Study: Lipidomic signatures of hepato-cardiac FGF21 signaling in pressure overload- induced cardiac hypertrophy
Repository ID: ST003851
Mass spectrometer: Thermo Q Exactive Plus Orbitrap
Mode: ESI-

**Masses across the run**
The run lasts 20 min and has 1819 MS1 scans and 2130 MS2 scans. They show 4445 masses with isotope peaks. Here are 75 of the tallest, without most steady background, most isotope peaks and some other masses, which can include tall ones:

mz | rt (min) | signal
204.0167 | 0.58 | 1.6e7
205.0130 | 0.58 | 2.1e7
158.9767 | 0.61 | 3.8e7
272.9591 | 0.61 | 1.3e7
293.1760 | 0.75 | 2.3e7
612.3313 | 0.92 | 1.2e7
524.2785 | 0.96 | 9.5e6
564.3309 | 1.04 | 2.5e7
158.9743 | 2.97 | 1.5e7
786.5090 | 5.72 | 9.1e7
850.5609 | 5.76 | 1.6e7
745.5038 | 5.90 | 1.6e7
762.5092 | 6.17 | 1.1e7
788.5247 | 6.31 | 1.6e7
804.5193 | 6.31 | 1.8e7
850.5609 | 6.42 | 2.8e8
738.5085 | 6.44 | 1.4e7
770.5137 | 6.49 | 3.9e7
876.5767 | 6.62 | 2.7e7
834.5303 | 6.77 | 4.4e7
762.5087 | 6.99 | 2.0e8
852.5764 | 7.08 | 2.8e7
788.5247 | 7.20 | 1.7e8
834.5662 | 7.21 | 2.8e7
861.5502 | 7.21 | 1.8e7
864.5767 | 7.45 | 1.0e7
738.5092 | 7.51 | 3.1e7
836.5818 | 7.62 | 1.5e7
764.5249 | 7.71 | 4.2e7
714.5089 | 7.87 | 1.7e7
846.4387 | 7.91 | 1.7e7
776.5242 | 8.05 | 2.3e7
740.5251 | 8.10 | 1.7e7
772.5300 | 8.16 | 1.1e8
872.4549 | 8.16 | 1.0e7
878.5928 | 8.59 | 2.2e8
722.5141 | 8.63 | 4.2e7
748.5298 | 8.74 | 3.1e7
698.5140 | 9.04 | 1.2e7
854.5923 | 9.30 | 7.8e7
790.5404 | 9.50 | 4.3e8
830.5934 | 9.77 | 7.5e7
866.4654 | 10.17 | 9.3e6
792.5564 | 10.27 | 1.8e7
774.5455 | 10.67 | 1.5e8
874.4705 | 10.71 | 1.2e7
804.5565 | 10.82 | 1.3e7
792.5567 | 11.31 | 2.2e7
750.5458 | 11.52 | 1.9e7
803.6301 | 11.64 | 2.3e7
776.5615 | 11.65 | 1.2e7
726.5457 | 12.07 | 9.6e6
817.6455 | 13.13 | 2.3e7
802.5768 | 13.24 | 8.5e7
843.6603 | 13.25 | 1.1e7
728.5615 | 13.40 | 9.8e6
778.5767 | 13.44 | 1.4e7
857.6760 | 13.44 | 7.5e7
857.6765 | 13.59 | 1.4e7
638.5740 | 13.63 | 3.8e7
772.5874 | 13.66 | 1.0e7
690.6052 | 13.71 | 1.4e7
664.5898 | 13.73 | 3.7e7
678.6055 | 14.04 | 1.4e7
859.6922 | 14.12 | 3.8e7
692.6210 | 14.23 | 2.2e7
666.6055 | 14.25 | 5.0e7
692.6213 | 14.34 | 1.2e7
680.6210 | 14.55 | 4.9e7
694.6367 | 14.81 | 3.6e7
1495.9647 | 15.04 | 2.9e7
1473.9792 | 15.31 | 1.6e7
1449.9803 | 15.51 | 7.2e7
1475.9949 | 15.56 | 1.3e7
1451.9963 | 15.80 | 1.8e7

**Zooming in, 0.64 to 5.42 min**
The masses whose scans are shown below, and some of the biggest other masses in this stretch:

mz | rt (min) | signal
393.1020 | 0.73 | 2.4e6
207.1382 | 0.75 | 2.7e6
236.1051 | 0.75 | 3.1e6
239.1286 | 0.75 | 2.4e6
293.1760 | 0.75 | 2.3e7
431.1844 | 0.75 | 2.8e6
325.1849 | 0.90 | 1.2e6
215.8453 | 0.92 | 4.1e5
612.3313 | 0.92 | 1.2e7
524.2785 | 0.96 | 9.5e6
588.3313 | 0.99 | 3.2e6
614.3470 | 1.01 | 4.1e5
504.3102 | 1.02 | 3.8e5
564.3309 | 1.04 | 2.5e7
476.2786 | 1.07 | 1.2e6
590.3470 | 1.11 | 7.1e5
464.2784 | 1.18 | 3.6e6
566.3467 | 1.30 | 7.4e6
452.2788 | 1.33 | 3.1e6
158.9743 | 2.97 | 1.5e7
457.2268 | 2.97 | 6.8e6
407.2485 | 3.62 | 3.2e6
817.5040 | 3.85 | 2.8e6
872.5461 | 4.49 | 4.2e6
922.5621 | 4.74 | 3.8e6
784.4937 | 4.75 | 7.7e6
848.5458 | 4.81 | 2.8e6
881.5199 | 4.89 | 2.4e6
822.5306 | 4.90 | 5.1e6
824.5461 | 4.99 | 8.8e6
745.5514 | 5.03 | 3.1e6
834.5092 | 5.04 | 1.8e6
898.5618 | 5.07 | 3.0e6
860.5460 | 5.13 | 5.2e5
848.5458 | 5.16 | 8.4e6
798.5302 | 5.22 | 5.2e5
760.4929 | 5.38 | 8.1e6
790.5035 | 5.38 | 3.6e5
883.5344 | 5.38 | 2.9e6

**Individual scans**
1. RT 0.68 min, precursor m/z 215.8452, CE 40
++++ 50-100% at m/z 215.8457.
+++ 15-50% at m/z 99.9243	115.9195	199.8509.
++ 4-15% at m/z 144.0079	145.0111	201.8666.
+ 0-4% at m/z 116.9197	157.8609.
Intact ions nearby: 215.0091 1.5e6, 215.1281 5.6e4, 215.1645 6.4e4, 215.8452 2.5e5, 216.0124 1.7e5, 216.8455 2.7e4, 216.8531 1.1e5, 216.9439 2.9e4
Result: Reads as inorganic or metal-containing ion. (p = 0.80)

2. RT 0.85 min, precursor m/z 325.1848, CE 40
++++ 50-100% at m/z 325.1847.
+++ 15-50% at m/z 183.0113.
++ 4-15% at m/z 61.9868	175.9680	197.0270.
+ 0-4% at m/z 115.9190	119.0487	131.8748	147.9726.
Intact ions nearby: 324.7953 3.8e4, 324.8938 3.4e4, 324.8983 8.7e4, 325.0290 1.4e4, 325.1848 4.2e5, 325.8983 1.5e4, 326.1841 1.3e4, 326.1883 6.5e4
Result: Peaks explained: 197.0270 C9H9O3S-, 183.0113 C8H7O3S-. Composition C18H29O3S-; not identified further. (p = 0.98)

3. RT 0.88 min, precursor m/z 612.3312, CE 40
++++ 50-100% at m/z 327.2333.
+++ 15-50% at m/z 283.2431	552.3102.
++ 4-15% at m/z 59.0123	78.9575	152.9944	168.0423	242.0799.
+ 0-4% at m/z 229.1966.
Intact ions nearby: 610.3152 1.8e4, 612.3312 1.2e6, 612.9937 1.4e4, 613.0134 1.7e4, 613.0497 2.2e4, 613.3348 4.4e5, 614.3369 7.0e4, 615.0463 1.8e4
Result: Assigned ions: 552.3102 C29H47NO7P-, 327.2333 C22H31O2-, 283.2431 C21H31-, 242.0799 C7H17NO6P-, 168.0423 C4H11NO4P-. Lipid: LPC 22:6 (C30H50NO7P, [M+HCOO]-).

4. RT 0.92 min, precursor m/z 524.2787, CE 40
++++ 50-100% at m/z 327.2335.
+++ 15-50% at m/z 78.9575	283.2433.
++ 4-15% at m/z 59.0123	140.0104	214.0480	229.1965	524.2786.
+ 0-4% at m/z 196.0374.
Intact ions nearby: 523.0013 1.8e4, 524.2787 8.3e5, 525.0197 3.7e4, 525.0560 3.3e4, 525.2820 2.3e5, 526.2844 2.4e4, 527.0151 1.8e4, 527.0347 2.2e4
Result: Fragments are those of a lysophosphatidylethanolamine. Mass fits LPE 22:6, C27H44NO7P, as [M-H]-.

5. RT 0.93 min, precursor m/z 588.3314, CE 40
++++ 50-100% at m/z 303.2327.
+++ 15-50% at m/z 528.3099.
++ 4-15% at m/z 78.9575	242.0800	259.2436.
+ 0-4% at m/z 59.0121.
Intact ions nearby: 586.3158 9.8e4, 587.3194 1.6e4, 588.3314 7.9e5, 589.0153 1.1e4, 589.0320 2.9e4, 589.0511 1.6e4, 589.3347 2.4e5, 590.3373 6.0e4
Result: Peaks explained: 528.3099 C27H47NO7P-, 303.2327 C20H31O2-, 259.2436 C19H31-, 242.0800 C7H17NO6P-. [M+HCOO]- of LPC 20:4, C28H50NO7P (rule-based lipid annotation).

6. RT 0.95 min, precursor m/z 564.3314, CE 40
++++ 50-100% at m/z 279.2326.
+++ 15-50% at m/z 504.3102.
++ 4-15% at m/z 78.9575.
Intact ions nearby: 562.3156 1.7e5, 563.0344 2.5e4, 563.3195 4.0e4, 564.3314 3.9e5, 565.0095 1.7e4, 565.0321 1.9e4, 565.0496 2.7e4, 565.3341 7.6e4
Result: Assigned product ions: 504.3102 C25H47NO7P-, 279.2326 C18H31O2-. LPC 18:2, C26H50NO7P, [M+HCOO]-; lysophosphatidylcholine by its class-specific fragments.

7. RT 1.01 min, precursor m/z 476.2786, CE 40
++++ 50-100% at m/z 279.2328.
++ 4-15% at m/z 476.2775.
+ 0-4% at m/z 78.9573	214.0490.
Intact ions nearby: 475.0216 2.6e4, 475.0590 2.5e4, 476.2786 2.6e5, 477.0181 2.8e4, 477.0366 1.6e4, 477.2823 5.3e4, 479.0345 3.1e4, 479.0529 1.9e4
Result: [M-H]- of LPE 18:2, C23H44NO7P (rule-based lipid annotation).

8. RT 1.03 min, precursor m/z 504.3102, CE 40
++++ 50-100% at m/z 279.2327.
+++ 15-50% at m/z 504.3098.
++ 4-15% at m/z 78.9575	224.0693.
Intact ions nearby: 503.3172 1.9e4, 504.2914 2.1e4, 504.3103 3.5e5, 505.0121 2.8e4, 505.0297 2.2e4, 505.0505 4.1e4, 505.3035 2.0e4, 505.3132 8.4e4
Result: Appears at about the same time as scan 6, whose fragments include this mass, so it may be a piece formed before the scan. Going by this scan only: Fragment formulas: 279.2327 C18H31O2-, 224.0693 C7H15NO5P-. Ion C25H47NO7P-, likely [M-H]- of C25H48NO7P; structure open. (p = 0.99). Likely class: Glycerophospholipids.
Chance of each structure for C25H48NO7P [M-H]-:
0.13 CCCCCC=CCC=CCCCCCCCC(=O)OCC(O)COP(=O)(O)OCCN(C)C (in silico)
0.13 CCCCCC=CCC=CCCCCCCCC(=O)OC(CO)COP(=O)(O)OCCN(C)C
0.74 none of these

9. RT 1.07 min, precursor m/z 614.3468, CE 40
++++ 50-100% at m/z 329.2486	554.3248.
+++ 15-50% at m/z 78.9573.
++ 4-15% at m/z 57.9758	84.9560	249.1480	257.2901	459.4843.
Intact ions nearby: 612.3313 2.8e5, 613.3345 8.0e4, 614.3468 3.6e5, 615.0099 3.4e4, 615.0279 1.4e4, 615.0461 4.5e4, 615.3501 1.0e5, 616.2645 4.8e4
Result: Fragment formulas: 554.3248 C29H49NO7P-, 329.2486 C22H33O2-. lysophosphatidylcholine; LPC 22:5; C30H52NO7P; [M+HCOO]-.

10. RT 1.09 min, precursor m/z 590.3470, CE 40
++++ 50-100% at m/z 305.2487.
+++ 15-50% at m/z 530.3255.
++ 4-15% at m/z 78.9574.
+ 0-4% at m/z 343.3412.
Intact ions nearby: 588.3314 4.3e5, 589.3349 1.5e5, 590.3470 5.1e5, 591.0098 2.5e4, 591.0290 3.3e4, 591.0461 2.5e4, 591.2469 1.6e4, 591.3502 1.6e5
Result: Fragment formulas: 530.3255 C27H49NO7P-, 305.2487 C20H33O2-. Level 3: LPC 20:3 | C28H52NO7P | [M+HCOO]-.

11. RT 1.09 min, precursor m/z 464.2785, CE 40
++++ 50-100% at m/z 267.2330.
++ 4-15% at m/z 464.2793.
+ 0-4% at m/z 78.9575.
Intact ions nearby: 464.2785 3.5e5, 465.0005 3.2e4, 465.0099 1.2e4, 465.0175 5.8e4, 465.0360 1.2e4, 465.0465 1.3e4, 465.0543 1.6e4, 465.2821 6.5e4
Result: Lipid: LPE 17:1 (C22H44NO7P, [M-H]-).

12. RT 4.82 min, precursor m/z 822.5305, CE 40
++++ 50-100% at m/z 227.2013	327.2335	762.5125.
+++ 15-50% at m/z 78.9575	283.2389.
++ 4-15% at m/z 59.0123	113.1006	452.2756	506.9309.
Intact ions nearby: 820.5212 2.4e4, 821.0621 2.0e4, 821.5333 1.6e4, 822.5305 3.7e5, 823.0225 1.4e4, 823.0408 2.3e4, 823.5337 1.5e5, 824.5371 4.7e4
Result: A weak lead: PC 36:6, C44H76NO8P, [M+HCOO]-. (p = 0.58)

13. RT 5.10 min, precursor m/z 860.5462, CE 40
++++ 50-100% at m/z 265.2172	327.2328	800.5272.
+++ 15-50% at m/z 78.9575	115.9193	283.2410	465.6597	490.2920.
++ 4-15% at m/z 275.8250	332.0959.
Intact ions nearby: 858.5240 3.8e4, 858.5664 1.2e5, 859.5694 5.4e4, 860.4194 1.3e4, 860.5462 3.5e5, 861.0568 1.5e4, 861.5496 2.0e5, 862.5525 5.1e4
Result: Assigned ions: 490.2920 C24H45NO7P-, 327.2328 C22H31O2-, 265.2172 C17H29O2-. Fragments are those of a phosphatidylcholine. Mass fits PC 17:2_22:6, C47H78NO8P, as [M+HCOO]-.

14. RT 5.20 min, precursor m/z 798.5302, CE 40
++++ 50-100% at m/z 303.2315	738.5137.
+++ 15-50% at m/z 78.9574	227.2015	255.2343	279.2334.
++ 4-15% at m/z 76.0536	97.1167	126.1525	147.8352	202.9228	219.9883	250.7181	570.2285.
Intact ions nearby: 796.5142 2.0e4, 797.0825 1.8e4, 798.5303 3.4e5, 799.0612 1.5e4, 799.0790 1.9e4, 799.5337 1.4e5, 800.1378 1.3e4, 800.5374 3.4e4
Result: Assigned product ions: 279.2334 C18H31O2-, 227.2015 C14H27O2-. Composition C43H77NO10P-; not identified further.

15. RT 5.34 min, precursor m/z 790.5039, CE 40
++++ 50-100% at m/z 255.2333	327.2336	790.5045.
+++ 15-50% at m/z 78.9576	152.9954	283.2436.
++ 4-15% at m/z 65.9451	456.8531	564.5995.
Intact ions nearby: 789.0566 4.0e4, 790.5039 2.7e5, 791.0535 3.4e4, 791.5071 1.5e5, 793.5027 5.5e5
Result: Peaks explained: 327.2336 C22H31O2-, 283.2436 C21H31-, 255.2333 C16H31O2-, 152.9954 C3H6O5P-. Ion C44H73NO9P-, likely [M-H]- of C44H74NO9P; structure open. (p = 0.83). Likely class: Glycerophospholipids.
Chance of each structure for C44H74NO9P [M-H]-:
0.09 CCC=CCC=CCC=CCC=CCC=CCC=CCCC(=O)OC(COC(=O)CCCCCCCCCCCCCCC)COP(=O)(O)OCCNC=O (in silico)
0.03 CCC=CCC=CCC=CCC=CCC=CCC=CCCC(=O)OCC(COP(=O)(O)OCCNC(=O)CCCCCCCCCCCCC)OC(=O)CC
0.88 none of these

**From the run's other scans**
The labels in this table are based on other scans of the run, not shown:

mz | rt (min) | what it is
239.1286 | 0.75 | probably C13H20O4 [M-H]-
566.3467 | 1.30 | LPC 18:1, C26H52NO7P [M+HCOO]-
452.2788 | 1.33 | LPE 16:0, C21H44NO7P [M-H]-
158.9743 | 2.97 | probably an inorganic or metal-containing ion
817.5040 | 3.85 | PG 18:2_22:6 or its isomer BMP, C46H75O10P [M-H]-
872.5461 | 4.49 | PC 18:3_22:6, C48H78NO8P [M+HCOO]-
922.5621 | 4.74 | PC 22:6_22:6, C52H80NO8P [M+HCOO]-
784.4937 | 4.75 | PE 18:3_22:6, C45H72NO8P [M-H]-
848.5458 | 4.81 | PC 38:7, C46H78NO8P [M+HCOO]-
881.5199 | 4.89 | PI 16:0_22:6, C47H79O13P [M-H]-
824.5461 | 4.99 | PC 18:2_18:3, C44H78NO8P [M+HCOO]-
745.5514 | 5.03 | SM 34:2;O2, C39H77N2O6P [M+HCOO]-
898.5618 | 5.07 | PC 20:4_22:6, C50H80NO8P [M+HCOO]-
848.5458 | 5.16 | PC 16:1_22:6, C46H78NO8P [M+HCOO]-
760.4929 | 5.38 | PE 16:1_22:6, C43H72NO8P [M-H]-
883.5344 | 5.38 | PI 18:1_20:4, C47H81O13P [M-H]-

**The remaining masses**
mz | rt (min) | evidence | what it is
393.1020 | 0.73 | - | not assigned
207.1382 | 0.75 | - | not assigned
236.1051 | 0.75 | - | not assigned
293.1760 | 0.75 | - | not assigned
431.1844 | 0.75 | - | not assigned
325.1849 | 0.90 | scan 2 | C18H29O3S-
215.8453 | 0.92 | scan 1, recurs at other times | probably an inorganic or metal-containing ion (perhaps background, or a peak's tail)
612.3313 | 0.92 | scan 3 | LPC 22:6, C30H50NO7P [M+HCOO]-
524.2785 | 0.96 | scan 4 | LPE 22:6, C27H44NO7P [M-H]-
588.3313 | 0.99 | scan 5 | LPC 20:4, C28H50NO7P [M+HCOO]-
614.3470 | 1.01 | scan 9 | LPC 22:5, C30H52NO7P [M+HCOO]-
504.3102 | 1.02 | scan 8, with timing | C25H47NO7P-, probably an in-source fragment of the molecule that gives 564.3309 (LPC 18:2)
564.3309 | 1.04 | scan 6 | LPC 18:2, C26H50NO7P [M+HCOO]-
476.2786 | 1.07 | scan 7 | LPE 18:2, C23H44NO7P [M-H]-
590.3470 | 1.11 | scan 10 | LPC 20:3, C28H52NO7P [M+HCOO]-
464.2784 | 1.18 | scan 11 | LPE 17:1, C22H44NO7P [M-H]-
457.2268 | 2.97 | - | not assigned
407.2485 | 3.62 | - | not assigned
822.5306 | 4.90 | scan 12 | tentatively PC 36:6, C44H76NO8P [M+HCOO]-
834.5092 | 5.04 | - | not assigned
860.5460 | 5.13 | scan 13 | PC 17:2_22:6, C47H78NO8P [M+HCOO]-
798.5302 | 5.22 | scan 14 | probably C43H77NO10P-
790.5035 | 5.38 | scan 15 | probably C44H74NO9P [M-H]-

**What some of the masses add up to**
- At 1.04 min, 2 masses probably come from one molecule, LPC 18:2 (C26H50NO7P): 564.3309 [M+HCOO]- and 504.3102 fragment.